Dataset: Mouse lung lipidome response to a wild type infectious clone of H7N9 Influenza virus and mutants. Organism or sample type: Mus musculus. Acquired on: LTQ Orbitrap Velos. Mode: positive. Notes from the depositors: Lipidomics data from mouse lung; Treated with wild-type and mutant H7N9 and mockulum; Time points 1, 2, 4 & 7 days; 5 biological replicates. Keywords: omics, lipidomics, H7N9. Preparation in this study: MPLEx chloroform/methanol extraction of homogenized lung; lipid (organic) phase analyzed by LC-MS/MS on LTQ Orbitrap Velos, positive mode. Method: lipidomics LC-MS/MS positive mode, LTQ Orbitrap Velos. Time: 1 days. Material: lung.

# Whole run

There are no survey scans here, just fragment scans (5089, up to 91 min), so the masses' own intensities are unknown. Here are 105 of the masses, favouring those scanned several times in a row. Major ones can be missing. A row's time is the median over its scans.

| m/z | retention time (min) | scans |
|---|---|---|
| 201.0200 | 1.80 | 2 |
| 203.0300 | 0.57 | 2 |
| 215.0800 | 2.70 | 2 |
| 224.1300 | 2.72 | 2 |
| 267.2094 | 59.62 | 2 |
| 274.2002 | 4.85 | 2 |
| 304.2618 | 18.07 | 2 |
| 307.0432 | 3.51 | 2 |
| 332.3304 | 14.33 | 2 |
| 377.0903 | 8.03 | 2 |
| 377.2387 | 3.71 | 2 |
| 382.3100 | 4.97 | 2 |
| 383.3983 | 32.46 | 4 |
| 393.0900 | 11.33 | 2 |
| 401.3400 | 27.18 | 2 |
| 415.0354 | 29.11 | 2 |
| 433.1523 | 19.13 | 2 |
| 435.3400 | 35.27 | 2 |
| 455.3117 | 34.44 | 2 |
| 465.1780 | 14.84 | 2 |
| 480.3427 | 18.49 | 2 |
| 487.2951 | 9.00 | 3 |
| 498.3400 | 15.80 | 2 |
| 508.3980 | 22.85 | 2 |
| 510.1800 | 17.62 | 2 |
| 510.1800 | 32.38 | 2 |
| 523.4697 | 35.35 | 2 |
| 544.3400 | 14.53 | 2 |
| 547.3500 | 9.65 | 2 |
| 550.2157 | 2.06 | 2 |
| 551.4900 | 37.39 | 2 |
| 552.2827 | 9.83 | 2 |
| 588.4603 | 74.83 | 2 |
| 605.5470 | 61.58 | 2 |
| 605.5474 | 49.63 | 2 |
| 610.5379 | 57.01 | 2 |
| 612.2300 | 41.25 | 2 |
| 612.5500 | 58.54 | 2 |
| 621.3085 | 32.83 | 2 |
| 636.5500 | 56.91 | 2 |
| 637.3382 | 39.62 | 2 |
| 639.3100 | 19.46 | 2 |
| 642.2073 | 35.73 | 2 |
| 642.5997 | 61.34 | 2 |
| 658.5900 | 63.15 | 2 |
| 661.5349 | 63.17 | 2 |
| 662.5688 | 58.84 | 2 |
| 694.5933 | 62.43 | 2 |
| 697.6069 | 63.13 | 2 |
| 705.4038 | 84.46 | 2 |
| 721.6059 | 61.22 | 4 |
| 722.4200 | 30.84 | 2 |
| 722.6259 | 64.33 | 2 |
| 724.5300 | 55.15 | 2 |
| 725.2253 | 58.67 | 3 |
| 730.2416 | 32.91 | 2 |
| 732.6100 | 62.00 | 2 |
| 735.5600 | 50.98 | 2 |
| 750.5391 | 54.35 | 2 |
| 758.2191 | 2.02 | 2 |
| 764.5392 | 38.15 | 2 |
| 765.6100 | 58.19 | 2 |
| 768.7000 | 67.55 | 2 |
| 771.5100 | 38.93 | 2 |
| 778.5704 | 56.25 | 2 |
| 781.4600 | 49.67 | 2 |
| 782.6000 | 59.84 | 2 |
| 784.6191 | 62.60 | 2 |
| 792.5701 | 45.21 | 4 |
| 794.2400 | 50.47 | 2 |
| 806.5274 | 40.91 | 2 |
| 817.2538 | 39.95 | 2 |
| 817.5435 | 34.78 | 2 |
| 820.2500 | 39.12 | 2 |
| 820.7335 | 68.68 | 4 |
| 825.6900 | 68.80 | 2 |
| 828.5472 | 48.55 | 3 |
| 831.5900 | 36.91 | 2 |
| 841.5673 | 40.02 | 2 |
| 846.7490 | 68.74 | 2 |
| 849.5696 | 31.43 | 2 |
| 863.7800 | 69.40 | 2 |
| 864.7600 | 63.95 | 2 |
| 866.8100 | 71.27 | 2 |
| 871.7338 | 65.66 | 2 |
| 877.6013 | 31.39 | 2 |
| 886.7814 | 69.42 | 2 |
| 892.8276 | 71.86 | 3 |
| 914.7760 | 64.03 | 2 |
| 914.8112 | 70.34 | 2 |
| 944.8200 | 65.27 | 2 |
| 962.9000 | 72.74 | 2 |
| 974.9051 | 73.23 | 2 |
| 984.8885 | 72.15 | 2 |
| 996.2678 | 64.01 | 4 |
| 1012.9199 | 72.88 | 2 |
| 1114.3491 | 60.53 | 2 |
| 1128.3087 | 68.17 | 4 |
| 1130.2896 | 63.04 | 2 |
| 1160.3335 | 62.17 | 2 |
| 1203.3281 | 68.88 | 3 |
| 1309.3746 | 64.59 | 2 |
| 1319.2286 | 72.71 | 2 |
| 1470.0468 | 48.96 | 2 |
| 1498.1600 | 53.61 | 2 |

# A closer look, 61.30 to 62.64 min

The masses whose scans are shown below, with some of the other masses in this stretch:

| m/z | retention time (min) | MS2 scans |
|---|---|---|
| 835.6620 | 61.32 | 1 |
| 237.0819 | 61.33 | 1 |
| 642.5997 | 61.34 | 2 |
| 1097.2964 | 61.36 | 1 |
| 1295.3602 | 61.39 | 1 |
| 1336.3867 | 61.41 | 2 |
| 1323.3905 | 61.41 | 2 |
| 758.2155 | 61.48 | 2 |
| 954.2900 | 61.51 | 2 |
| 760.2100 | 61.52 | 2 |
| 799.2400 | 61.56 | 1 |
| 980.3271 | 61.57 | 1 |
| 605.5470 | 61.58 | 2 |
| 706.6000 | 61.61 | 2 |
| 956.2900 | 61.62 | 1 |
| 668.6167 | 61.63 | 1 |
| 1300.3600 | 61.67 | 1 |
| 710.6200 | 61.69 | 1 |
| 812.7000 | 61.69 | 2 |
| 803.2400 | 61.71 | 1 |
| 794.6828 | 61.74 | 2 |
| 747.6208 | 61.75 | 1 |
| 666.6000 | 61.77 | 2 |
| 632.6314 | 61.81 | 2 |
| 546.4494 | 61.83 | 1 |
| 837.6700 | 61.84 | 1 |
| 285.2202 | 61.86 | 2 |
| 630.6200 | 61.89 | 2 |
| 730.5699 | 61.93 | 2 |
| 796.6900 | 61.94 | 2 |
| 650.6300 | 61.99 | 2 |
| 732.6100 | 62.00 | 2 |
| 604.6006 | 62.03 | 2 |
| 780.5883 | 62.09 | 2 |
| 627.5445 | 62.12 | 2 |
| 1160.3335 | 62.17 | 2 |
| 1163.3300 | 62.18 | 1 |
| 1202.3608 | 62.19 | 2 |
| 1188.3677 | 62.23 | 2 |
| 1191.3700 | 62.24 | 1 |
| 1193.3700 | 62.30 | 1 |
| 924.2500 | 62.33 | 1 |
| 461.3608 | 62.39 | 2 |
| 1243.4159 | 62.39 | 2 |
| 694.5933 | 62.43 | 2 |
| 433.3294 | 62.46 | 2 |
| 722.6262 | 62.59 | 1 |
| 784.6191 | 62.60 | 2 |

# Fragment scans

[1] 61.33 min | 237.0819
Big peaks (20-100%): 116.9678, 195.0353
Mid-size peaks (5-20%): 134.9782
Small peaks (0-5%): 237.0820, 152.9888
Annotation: Reads as inorganic or metal-containing ion. Confidence 0.93.

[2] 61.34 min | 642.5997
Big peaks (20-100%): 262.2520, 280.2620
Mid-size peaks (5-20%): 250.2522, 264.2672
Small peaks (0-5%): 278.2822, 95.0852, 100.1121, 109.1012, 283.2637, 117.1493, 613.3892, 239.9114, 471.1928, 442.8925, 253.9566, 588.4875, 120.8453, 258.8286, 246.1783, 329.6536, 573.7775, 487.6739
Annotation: Tentative composition C39H80NO5+. A better scan would help confirm this. Confidence 0.83.

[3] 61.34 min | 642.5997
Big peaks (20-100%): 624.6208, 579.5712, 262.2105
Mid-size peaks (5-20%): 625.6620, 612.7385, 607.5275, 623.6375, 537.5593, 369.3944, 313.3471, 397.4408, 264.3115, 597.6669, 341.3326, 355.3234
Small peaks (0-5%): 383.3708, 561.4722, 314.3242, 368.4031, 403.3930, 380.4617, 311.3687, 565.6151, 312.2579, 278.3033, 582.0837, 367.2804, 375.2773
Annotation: Fragments: 579.5712 C38H75O3+, 537.5593 C36H73O2+. Tentative composition C39H80NO5+. Some main peaks are unassigned, so the spectrum may be mixed.

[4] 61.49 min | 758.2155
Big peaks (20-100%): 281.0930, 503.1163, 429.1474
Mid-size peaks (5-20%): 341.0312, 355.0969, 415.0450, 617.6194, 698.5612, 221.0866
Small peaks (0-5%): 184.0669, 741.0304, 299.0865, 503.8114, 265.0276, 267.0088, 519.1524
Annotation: Reads as siloxane background ion. A better scan would help confirm this. Confidence 0.93.

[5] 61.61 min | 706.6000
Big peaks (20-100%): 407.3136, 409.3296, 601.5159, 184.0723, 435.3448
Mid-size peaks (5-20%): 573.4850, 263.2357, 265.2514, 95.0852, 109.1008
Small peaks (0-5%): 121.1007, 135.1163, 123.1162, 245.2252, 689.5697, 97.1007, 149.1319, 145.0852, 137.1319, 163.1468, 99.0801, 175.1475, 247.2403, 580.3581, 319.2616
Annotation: Fragments with one fitting formula: 109.1008 C8H13+, 95.0852 C7H11+.

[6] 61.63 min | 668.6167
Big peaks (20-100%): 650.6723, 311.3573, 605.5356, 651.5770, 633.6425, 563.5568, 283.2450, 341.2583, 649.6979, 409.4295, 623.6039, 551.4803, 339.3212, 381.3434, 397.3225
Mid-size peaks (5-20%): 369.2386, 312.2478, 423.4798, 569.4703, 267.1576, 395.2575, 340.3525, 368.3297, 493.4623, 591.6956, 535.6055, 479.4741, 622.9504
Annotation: Tentative composition C41H82NO5+.

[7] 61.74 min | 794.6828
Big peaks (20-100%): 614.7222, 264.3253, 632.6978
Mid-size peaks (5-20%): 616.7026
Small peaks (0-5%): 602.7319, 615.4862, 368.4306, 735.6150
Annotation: Composition C48H92NO7+; not identified further. A better scan would help confirm this. Some main peaks are unassigned, so the spectrum may be mixed.

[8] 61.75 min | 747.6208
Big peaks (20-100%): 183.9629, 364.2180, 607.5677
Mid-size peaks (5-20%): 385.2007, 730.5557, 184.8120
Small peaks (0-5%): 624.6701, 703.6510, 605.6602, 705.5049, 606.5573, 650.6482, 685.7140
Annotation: Tentative composition C45H83N2O6+. Another ion of the same compound would help confirm this. Some main peaks are unassigned, so the spectrum may be mixed.

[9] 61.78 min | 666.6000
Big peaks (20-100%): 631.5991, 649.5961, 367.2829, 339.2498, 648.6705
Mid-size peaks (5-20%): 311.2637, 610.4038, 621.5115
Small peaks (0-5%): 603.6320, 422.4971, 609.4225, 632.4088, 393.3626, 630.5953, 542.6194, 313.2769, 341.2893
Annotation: Tentative composition C41H80NO5+.

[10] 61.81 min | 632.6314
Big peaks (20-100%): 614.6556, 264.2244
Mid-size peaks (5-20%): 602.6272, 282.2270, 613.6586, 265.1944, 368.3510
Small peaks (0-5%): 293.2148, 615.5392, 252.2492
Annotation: Composition C42H82NO2+; not identified further. A better scan would help confirm this. Some main peaks are unassigned, so the spectrum may be mixed.

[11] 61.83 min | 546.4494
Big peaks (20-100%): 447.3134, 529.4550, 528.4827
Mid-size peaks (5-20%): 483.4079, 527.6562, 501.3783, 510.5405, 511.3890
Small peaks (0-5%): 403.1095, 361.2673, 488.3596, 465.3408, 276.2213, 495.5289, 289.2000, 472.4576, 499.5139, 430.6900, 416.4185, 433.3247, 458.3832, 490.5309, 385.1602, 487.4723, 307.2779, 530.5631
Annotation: Composition C34H60NO4+; not identified further. A better scan would help confirm this. Some main peaks are unassigned, so the spectrum may be mixed.

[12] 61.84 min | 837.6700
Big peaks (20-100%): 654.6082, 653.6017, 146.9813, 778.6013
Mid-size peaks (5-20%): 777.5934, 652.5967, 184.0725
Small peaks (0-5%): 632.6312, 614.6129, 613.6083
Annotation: Precursor loses C3H9N to 778.6013. A weak lead: SM 42:2;O2, C47H93N2O6P, [M+Na]+. The selected precursor is its M+2 isotope peak. Confidence 0.56.

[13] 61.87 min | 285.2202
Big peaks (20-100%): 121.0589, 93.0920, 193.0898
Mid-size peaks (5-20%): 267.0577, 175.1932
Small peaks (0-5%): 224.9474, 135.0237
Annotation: Composition C20H29O+; not identified further. A better scan would help confirm this. Some main peaks are unassigned, so the spectrum may be mixed.

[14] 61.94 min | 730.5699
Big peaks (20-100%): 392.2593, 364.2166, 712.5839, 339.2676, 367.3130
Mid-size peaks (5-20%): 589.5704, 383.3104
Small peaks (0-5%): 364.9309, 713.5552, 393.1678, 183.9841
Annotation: Tentative composition C41H81NO7P+.

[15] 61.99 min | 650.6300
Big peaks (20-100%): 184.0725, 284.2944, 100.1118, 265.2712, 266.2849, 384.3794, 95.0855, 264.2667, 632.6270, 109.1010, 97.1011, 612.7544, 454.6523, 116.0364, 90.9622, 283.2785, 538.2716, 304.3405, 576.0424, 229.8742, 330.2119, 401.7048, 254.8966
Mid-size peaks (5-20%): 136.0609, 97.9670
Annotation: Fragments with one fitting formula: 109.1010 C8H13+, 100.1118 C6H14N+, 97.1011 C7H13+, 95.0855 C7H11+.

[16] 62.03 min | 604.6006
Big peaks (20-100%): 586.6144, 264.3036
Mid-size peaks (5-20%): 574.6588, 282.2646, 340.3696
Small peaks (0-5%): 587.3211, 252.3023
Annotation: Composition C40H78NO2+; not identified further. A better scan would help confirm this. Some main peaks are unassigned, so the spectrum may be mixed.

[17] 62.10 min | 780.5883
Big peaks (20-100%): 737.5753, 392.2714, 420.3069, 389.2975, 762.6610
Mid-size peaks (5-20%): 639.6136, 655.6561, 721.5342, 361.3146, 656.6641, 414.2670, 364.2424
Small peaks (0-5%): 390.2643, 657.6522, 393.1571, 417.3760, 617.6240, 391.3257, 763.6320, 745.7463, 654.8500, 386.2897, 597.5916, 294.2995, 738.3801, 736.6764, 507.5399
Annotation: Tentative composition C45H83NO7P+.

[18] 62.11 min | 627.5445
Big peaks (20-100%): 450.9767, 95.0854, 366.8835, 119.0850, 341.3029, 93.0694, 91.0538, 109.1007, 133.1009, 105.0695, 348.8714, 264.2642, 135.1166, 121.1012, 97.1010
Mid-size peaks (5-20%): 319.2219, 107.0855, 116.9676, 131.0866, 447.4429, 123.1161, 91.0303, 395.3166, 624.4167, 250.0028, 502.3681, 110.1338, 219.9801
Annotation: Fragments with one fitting formula: 119.0850 C9H11+, 109.1007 C8H13+, 95.0854 C7H11+, 93.0694 C7H9+, 91.0538 C7H7+.

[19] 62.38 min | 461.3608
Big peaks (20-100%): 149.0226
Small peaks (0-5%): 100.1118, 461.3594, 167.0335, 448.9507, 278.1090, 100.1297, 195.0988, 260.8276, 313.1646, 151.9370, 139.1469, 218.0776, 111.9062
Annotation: Ion C29H49O4+, likely [M+H]+ of C29H48O4; structure open. Confidence 0.89. Class: Benzene and substituted derivatives.
Ranked candidates for C29H48O4 [M+H]+:
  16% 1-O-decyl 2-O-undecyl benzene-1,2-dicarboxylate, CCCCCCCCCCCOC(=O)c1ccccc1C(=O)OCCCCCCCCCC
  10% 2-henicosoxycarbonylbenzoic acid, CCCCCCCCCCCCCCCCCCCCCOC(=O)c1ccccc1C(=O)O
  3% 2-O-heptan-2-yl 1-O-tetradecyl benzene-1,2-dicarboxylate, CCCCCCCCCCCCCCOC(=O)c1ccccc1C(=O)OC(C)CCCCC
  71% none of these

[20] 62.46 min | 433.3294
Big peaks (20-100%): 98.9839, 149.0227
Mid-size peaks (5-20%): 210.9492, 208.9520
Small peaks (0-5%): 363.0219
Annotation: Tentative composition C27H45O4+. Some main peaks are unassigned, so the spectrum may be mixed.

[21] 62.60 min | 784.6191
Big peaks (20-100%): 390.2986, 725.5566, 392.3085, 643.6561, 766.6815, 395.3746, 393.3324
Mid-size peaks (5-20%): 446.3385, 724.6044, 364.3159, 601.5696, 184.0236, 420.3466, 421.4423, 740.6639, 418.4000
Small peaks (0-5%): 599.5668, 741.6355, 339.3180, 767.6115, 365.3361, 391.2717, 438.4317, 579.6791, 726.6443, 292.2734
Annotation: Assigned product ions: 446.3385 C24H49NO4P+, 390.2986 C24H40NO3+. A weak lead: PE 40:1, C45H88NO8P, [M+H-H2O]+. Confidence 0.60.

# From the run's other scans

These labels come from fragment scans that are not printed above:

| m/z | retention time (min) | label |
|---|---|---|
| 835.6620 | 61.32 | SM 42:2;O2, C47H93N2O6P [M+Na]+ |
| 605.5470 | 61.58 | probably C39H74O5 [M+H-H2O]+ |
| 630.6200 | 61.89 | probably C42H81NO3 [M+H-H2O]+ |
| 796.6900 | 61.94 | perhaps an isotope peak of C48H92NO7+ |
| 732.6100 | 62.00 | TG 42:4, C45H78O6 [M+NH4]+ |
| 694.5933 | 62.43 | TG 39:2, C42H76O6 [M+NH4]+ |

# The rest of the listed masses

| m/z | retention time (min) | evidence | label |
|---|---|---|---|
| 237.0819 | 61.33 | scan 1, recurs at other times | probably an inorganic or metal-containing ion (perhaps background, or a peak's tail) |
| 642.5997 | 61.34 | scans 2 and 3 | tentatively C39H80NO5+ |
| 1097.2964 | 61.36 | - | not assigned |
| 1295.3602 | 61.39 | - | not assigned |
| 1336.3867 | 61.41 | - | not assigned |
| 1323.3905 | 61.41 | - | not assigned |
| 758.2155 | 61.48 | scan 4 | probably a siloxane background ion |
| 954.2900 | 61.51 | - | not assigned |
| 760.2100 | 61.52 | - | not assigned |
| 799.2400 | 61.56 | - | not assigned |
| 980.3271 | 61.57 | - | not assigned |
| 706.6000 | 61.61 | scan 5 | not assigned |
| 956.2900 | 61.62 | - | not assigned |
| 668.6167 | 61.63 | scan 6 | tentatively C41H82NO5+ |
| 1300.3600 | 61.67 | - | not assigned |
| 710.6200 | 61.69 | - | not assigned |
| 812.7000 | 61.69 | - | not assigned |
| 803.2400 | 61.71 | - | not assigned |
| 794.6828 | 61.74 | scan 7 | probably C48H92NO7+ (the spectrum may be mixed) |
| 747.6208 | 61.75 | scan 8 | tentatively C45H83N2O6+ (the spectrum may be mixed) |
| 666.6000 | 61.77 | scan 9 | tentatively C41H80NO5+ |
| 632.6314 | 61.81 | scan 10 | probably C42H82NO2+ (the spectrum may be mixed) |
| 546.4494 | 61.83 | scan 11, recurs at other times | probably C34H60NO4+ (the spectrum may be mixed) (perhaps background, or a peak's tail) |
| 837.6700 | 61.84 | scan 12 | perhaps an isotope peak of C47H93N2NaO6P+ |
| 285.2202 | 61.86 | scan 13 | probably C20H29O+ (the spectrum may be mixed) |
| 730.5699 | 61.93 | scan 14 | tentatively C41H81NO7P+ |
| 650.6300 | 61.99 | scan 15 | not assigned |
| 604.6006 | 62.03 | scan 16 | probably C40H78NO2+ (the spectrum may be mixed) |
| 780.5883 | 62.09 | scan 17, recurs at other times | tentatively C45H83NO7P+ (perhaps background, or a peak's tail) |
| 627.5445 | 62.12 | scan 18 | not assigned |
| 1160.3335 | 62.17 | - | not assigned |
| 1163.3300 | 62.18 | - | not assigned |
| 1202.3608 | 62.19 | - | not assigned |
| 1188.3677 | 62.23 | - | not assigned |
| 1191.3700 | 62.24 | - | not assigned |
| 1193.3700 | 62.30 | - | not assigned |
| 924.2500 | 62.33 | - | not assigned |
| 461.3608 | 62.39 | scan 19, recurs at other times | probably C29H48O4 [M+H]+ (perhaps background, or a peak's tail) |
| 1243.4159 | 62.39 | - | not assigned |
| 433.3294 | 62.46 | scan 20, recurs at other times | tentatively C27H45O4+ (the spectrum may be mixed) (perhaps background, or a peak's tail) |
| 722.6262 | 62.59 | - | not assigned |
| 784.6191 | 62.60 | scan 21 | tentatively PE 40:1, C45H88NO8P [M+H-H2O]+ |